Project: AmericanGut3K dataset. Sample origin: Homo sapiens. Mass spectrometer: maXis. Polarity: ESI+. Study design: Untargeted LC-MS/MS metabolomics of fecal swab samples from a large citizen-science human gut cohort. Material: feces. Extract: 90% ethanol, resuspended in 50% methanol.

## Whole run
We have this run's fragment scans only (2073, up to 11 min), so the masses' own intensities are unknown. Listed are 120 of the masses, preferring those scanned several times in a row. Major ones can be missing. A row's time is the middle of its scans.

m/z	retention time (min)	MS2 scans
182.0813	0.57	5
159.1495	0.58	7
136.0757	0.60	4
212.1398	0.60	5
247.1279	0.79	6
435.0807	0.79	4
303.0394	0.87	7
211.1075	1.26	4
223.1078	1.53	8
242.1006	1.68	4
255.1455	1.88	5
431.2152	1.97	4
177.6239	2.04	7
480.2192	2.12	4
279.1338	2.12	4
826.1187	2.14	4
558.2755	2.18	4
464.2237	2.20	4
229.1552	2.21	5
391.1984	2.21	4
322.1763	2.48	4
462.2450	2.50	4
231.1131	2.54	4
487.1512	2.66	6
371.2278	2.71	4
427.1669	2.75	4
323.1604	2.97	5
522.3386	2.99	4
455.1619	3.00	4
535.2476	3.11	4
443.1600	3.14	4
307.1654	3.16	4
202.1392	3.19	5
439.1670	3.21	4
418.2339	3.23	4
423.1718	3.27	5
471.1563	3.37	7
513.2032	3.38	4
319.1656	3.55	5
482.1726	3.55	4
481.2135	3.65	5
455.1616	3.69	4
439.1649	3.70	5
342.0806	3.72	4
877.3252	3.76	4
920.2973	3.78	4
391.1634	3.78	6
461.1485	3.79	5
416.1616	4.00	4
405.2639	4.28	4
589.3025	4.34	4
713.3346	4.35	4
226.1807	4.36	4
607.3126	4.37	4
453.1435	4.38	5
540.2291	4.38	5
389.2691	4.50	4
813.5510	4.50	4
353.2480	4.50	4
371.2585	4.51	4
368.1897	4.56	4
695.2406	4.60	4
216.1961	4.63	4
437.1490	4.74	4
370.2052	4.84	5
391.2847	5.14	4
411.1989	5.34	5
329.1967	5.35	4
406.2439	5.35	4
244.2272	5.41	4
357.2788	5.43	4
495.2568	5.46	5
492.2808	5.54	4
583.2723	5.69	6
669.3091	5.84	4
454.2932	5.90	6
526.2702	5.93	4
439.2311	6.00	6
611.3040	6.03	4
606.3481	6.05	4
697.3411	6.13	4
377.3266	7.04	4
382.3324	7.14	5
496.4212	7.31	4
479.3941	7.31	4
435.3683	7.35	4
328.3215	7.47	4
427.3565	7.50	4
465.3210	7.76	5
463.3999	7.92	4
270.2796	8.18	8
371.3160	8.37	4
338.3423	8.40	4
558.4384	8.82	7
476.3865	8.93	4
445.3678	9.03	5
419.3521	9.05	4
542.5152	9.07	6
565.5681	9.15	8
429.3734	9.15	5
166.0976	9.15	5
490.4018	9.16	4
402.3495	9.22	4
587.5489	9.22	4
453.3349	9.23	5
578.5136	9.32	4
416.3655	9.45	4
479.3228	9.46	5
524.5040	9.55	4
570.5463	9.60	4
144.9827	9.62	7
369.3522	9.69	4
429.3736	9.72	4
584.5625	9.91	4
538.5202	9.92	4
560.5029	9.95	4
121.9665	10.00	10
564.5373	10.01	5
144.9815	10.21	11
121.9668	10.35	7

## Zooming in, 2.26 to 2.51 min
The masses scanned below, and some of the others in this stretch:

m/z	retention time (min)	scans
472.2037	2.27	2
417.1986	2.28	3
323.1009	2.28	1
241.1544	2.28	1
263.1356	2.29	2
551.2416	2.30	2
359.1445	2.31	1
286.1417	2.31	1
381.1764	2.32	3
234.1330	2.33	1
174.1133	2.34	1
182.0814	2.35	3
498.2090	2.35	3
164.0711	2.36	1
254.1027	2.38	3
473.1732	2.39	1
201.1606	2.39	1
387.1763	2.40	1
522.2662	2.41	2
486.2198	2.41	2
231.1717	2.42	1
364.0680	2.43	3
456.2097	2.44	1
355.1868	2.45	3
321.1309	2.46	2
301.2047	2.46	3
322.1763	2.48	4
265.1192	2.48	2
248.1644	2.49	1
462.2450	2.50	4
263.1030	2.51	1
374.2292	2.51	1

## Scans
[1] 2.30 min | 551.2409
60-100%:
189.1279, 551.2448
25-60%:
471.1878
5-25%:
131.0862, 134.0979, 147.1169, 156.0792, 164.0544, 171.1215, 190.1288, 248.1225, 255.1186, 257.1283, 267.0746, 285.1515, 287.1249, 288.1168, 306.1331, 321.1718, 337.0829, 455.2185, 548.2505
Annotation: Small ions: 147.1169 C11H15+, 131.0862 C10H11+.

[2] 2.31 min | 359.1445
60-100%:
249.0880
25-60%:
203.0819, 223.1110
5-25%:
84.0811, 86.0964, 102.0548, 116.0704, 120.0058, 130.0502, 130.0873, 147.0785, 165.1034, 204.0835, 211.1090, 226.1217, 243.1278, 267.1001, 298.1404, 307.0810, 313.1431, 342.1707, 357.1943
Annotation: Ion formula probably C15H23N2O8+. The call may need more than this one scan.

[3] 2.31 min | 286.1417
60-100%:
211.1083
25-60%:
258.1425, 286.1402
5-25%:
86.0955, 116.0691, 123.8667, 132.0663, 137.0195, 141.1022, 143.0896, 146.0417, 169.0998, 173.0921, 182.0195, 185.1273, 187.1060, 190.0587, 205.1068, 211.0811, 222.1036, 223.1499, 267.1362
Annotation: Small ions: 173.0921 C7H13N2O3+, 132.0663 C5H10NO3+.

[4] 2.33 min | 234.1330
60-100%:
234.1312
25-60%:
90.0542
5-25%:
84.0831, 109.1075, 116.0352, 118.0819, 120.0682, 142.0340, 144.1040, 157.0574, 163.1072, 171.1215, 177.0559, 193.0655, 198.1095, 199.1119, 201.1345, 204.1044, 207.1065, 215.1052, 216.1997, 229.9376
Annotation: Small ions: 163.1072 C6H15N2O3+, 116.0352 C4H6NO3+.

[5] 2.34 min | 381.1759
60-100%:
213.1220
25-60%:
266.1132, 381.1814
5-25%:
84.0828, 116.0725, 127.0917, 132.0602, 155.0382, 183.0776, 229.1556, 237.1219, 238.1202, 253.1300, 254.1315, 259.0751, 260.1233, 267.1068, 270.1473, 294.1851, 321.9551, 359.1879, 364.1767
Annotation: Ion formula probably C17H25N4O6+. A better scan would help confirm this.

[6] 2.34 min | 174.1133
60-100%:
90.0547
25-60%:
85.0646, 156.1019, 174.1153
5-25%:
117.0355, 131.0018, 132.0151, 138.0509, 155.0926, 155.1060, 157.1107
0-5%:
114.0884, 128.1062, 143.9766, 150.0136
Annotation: Ion C8H16NO3+, likely [M+H]+ of C8H15NO3; structure open. (p = 0.96).
Annotated peaks: m/z 85.0646 C5H9O+ loss of C3H7NO2; m/z 90.0547 C3H8NO2+ loss of C5H8O; m/z 128.1062 C7H14NO+ loss of CH2O2; m/z 156.1019 C8H14NO2+ loss of H2O

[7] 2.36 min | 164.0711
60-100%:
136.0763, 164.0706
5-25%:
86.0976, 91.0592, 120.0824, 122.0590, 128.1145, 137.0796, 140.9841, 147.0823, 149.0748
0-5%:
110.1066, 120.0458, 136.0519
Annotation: Composition C9H10NO2+; not identified further. A better scan would help confirm this. (p = 0.96).
Annotated peaks: m/z 136.0763 C8H10NO+ loss of CO; m/z 164.0706 precursor

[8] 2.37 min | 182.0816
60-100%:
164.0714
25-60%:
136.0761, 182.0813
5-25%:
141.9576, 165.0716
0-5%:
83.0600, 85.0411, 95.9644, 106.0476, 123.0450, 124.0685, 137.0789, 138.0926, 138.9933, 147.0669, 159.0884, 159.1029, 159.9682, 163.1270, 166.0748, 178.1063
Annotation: Ion C9H12NO3+, likely [M+H]+ of C9H11NO3; structure open. A better scan would help confirm this. (p = 0.82).
Annotated peaks: m/z 136.0761 C8H10NO+ loss of CH2O2; m/z 164.0714 C9H10NO2+ loss of H2O; m/z 182.0813 precursor

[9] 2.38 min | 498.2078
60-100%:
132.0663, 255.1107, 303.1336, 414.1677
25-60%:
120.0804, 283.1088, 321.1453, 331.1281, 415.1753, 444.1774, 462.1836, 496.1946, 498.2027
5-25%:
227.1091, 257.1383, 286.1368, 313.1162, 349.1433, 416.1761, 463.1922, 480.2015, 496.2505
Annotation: Ion formula probably C22H32N3O10+. (p = 0.52).
Annotated peaks: m/z 120.0804 C8H10N+; m/z 132.0663 C5H10NO3+; m/z 255.1107 C12H17NO5+•; m/z 257.1383 C13H21O5+; m/z 303.1336 C16H19N2O4+ loss of C6H13NO6; m/z 313.1162 C14H19NO7+•; m/z 321.1453 C16H21N2O5+ loss of C6H11NO5; m/z 331.1281 C17H19N2O5+ loss of C5H13NO5; m/z 349.1433 C20H19N3O3+•; m/z 414.1677 C21H24N3O6+; m/z 415.1753 C21H25N3O6+•; m/z 444.1774 C22H26N3O7+ loss of 3 H2O

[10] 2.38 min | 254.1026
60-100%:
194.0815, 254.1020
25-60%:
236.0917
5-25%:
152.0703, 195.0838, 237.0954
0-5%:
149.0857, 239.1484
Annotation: Ion C12H16NO5+, likely [M+H]+ of C12H15NO5; structure open. (p = 0.86).
Annotated peaks: m/z 152.0703 C8H10NO2+ loss of C4H6O3; m/z 194.0815 C10H12NO3+ loss of C2H4O2; m/z 236.0917 C12H14NO4+ loss of H2O; m/z 254.1020 precursor

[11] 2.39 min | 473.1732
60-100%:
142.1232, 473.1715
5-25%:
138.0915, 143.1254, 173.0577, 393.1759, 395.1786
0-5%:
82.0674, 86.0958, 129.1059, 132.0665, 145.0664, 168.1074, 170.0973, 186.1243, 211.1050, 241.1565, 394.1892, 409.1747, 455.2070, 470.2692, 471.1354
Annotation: Small ions: 142.1232 C8H16NO+, 138.0915 C8H12NO+.

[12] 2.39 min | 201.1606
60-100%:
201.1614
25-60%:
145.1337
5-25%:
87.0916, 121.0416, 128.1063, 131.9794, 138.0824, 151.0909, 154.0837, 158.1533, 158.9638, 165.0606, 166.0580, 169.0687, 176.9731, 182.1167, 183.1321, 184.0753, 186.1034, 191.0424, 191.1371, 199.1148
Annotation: Small ions: 145.1337 C7H17N2O+, 87.0916 C4H11N2+.

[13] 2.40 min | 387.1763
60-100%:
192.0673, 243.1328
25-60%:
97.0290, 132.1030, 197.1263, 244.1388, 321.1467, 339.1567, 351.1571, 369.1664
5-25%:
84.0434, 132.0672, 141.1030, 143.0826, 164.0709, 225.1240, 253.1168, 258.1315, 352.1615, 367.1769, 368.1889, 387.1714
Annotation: Precursor loses H2O to 369.1664, C6H10O5 to 225.1240. Small ions: 141.1030 C7H13N2O+, 97.0290 C5H5O2+.

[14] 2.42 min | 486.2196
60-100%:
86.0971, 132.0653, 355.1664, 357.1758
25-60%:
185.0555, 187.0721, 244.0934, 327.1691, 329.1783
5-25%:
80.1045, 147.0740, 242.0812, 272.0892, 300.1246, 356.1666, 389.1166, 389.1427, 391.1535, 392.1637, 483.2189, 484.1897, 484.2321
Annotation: Precursor loses C5H7NO3 to 357.1758. Small ions: 132.0653 C5H10NO3+, 86.0971 C5H12N+.

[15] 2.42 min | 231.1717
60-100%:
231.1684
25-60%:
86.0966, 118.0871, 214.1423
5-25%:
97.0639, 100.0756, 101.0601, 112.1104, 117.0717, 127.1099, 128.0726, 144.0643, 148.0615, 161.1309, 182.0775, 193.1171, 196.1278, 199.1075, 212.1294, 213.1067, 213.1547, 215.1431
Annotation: Small ions: 118.0871 C5H12NO2+, 101.0601 C5H9O2+, 86.0966 C5H12N+.

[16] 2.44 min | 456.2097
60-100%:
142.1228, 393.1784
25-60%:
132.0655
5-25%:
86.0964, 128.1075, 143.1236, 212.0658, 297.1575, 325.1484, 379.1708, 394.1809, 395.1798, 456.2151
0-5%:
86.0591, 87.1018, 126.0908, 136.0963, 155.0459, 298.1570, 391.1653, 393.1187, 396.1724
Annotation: Small ions: 142.1228 C8H16NO+, 132.0655 C5H10NO3+, 128.1075 C7H14NO+, 86.0964 C5H12N+.

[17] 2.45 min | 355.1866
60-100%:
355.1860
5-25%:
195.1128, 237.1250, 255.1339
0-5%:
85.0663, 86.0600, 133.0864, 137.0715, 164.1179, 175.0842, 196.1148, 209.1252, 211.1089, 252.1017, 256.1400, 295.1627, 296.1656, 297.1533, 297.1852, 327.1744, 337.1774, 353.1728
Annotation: Ion C17H27N2O6+, likely [M+H]+ of C17H26N2O6; structure open. (p = 0.81).
Annotated peaks: m/z 86.0600 C4H8NO+; m/z 133.0864 C6H13O3+; m/z 137.0715 C7H9N2O+; m/z 195.1128 C10H15N2O2+ loss of C7H12O4; m/z 211.1089 C10H15N2O3+ loss of C7H12O3; m/z 252.1017 C16H14NO2+; m/z 255.1339 C12H19N2O4+ loss of C5H8O2; m/z 337.1774 C17H25N2O5+ loss of H2O; m/z 355.1860 precursor
Candidates for C17H26N2O6 [M+H]+, with the chance of each: C=CC1CC1(NC(=O)C1CC(O)CN1C(=O)OC(C)(C)C)C(=O)OC 0.31; COC(=O)C1CCC2OC3(CCN(C(=O)OC(C)(C)C)CC3)C(=O)N21 0.12; something else 0.57

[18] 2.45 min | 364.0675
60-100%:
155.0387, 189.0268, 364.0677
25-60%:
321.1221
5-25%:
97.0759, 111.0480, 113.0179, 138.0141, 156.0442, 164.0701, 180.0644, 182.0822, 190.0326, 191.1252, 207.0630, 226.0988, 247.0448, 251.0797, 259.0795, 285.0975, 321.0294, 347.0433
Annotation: [M+H]+ of C10H17N7O2S3, probably CC1N=C(CCSCc2csc(N=C(N)N)n2)NS(=O)(=O)N1. (p = 0.72). Likely class: Azoles.
Annotated peaks: m/z 97.0759 C5H9N2+; m/z 113.0179 C4H5N2S+; m/z 155.0387 C5H7N4S+ from *Cc1csc(N=C(N)N)n1; m/z 189.0268 C5H9N4S2+ from *SCc1csc(N=C(N)N)n1; m/z 207.0630 C7H15N2OS2+ loss of C3H3N5OS; m/z 259.0795 C8H15N6S2+ loss of C2H3NO2S; m/z 347.0433 C10H15N6O2S3+ loss of NH3; m/z 364.0677 precursor
Candidates for C10H17N7O2S3 [M+H]+, with the chance of each: CC1N=C(CCSCc2csc(N=C(N)N)n2)NS(=O)(=O)N1 0.72; something else 0.28

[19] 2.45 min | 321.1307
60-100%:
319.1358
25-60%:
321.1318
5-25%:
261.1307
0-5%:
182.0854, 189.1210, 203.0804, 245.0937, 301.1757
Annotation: Ion formula probably C15H22NaO6+. This ion alone may not settle the call. Some main peaks are unassigned, so the spectrum may be mixed.

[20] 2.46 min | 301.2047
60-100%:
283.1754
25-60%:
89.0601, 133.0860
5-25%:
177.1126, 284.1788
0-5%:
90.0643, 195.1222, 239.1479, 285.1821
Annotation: Small ions: 89.0601 C4H9O2+.

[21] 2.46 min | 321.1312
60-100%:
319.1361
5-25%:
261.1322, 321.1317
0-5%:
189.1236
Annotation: Ion formula probably C15H22NaO6+. This ion alone may not settle the call. Some main peaks are unassigned, so the spectrum may be mixed.

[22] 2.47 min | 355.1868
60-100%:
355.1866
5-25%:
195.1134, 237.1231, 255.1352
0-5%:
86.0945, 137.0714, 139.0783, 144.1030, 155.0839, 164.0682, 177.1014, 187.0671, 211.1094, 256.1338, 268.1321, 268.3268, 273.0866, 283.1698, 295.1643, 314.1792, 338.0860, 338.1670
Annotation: Ion C17H27N2O6+, likely [M+H]+ of C17H26N2O6; structure open. A better scan would help confirm this. (p = 0.75).
Annotated peaks: m/z 137.0714 C7H9N2O+; m/z 144.1030 C7H14NO2+; m/z 195.1134 C10H15N2O2+ loss of C7H12O4; m/z 237.1231 C12H17N2O3+ loss of C5H10O3; m/z 255.1352 C12H19N2O4+ loss of C5H8O2; m/z 256.1338 C16H18NO2+; m/z 268.1321 C14H20O5+•; m/z 295.1643 C15H23N2O4+ loss of C2H4O2; m/z 355.1866 precursor
Candidates for C17H26N2O6 [M+H]+, with the chance of each: C=CC1CC1(NC(=O)C1CC(O)CN1C(=O)OC(C)(C)C)C(=O)OC 0.25; COC(=O)C1CCC2OC3(CCN(C(=O)OC(C)(C)C)CC3)C(=O)N21 0.09; something else 0.66

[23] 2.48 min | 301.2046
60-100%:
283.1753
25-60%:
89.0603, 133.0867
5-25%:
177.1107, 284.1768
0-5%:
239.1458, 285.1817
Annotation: Small ions: 89.0603 C4H9O2+.

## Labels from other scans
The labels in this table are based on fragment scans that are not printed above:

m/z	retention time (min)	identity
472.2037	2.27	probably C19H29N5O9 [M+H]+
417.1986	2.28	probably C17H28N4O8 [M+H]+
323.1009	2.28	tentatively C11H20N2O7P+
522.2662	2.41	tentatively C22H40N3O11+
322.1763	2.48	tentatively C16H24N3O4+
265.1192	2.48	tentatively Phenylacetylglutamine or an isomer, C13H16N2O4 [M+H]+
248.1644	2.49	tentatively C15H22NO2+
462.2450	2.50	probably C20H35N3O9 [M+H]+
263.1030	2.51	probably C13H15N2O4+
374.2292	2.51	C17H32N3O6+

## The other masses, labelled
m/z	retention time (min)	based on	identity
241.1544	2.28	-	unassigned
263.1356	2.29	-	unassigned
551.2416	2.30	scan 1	unassigned
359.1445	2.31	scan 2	tentatively C15H23N2O8+
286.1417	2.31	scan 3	unassigned
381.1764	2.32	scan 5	tentatively C17H25N4O6+
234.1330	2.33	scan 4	unassigned
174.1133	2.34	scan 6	probably C8H15NO3 [M+H]+
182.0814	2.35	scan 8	probably C9H11NO3 [M+H]+
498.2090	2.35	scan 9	tentatively C22H32N3O10+
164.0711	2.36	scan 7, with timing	probably [M+H-H2O]+ of the molecule that gives 182.0814 (C9H11NO3)
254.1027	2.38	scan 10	probably C12H15NO5 [M+H]+
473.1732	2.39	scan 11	unassigned
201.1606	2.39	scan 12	unassigned
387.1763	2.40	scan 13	unassigned
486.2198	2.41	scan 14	unassigned
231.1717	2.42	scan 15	unassigned
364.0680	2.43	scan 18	likely CC1N=C(CCSCc2csc(N=C(N)N)n2)NS(=O)(=O)N1, C10H17N7O2S3 [M+H]+
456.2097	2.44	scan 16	unassigned
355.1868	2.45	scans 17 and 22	probably C17H26N2O6 [M+H]+
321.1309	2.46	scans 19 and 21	tentatively C15H22NaO6+ (the spectrum may be mixed), in a PEG-type series, so probably a contaminant
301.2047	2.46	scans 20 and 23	unassigned

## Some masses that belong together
- At 2.35 min, 2 masses probably come from one molecule, C9H11NO3: 182.0814 [M+H]+ and 164.0711 [M+H-H2O]+.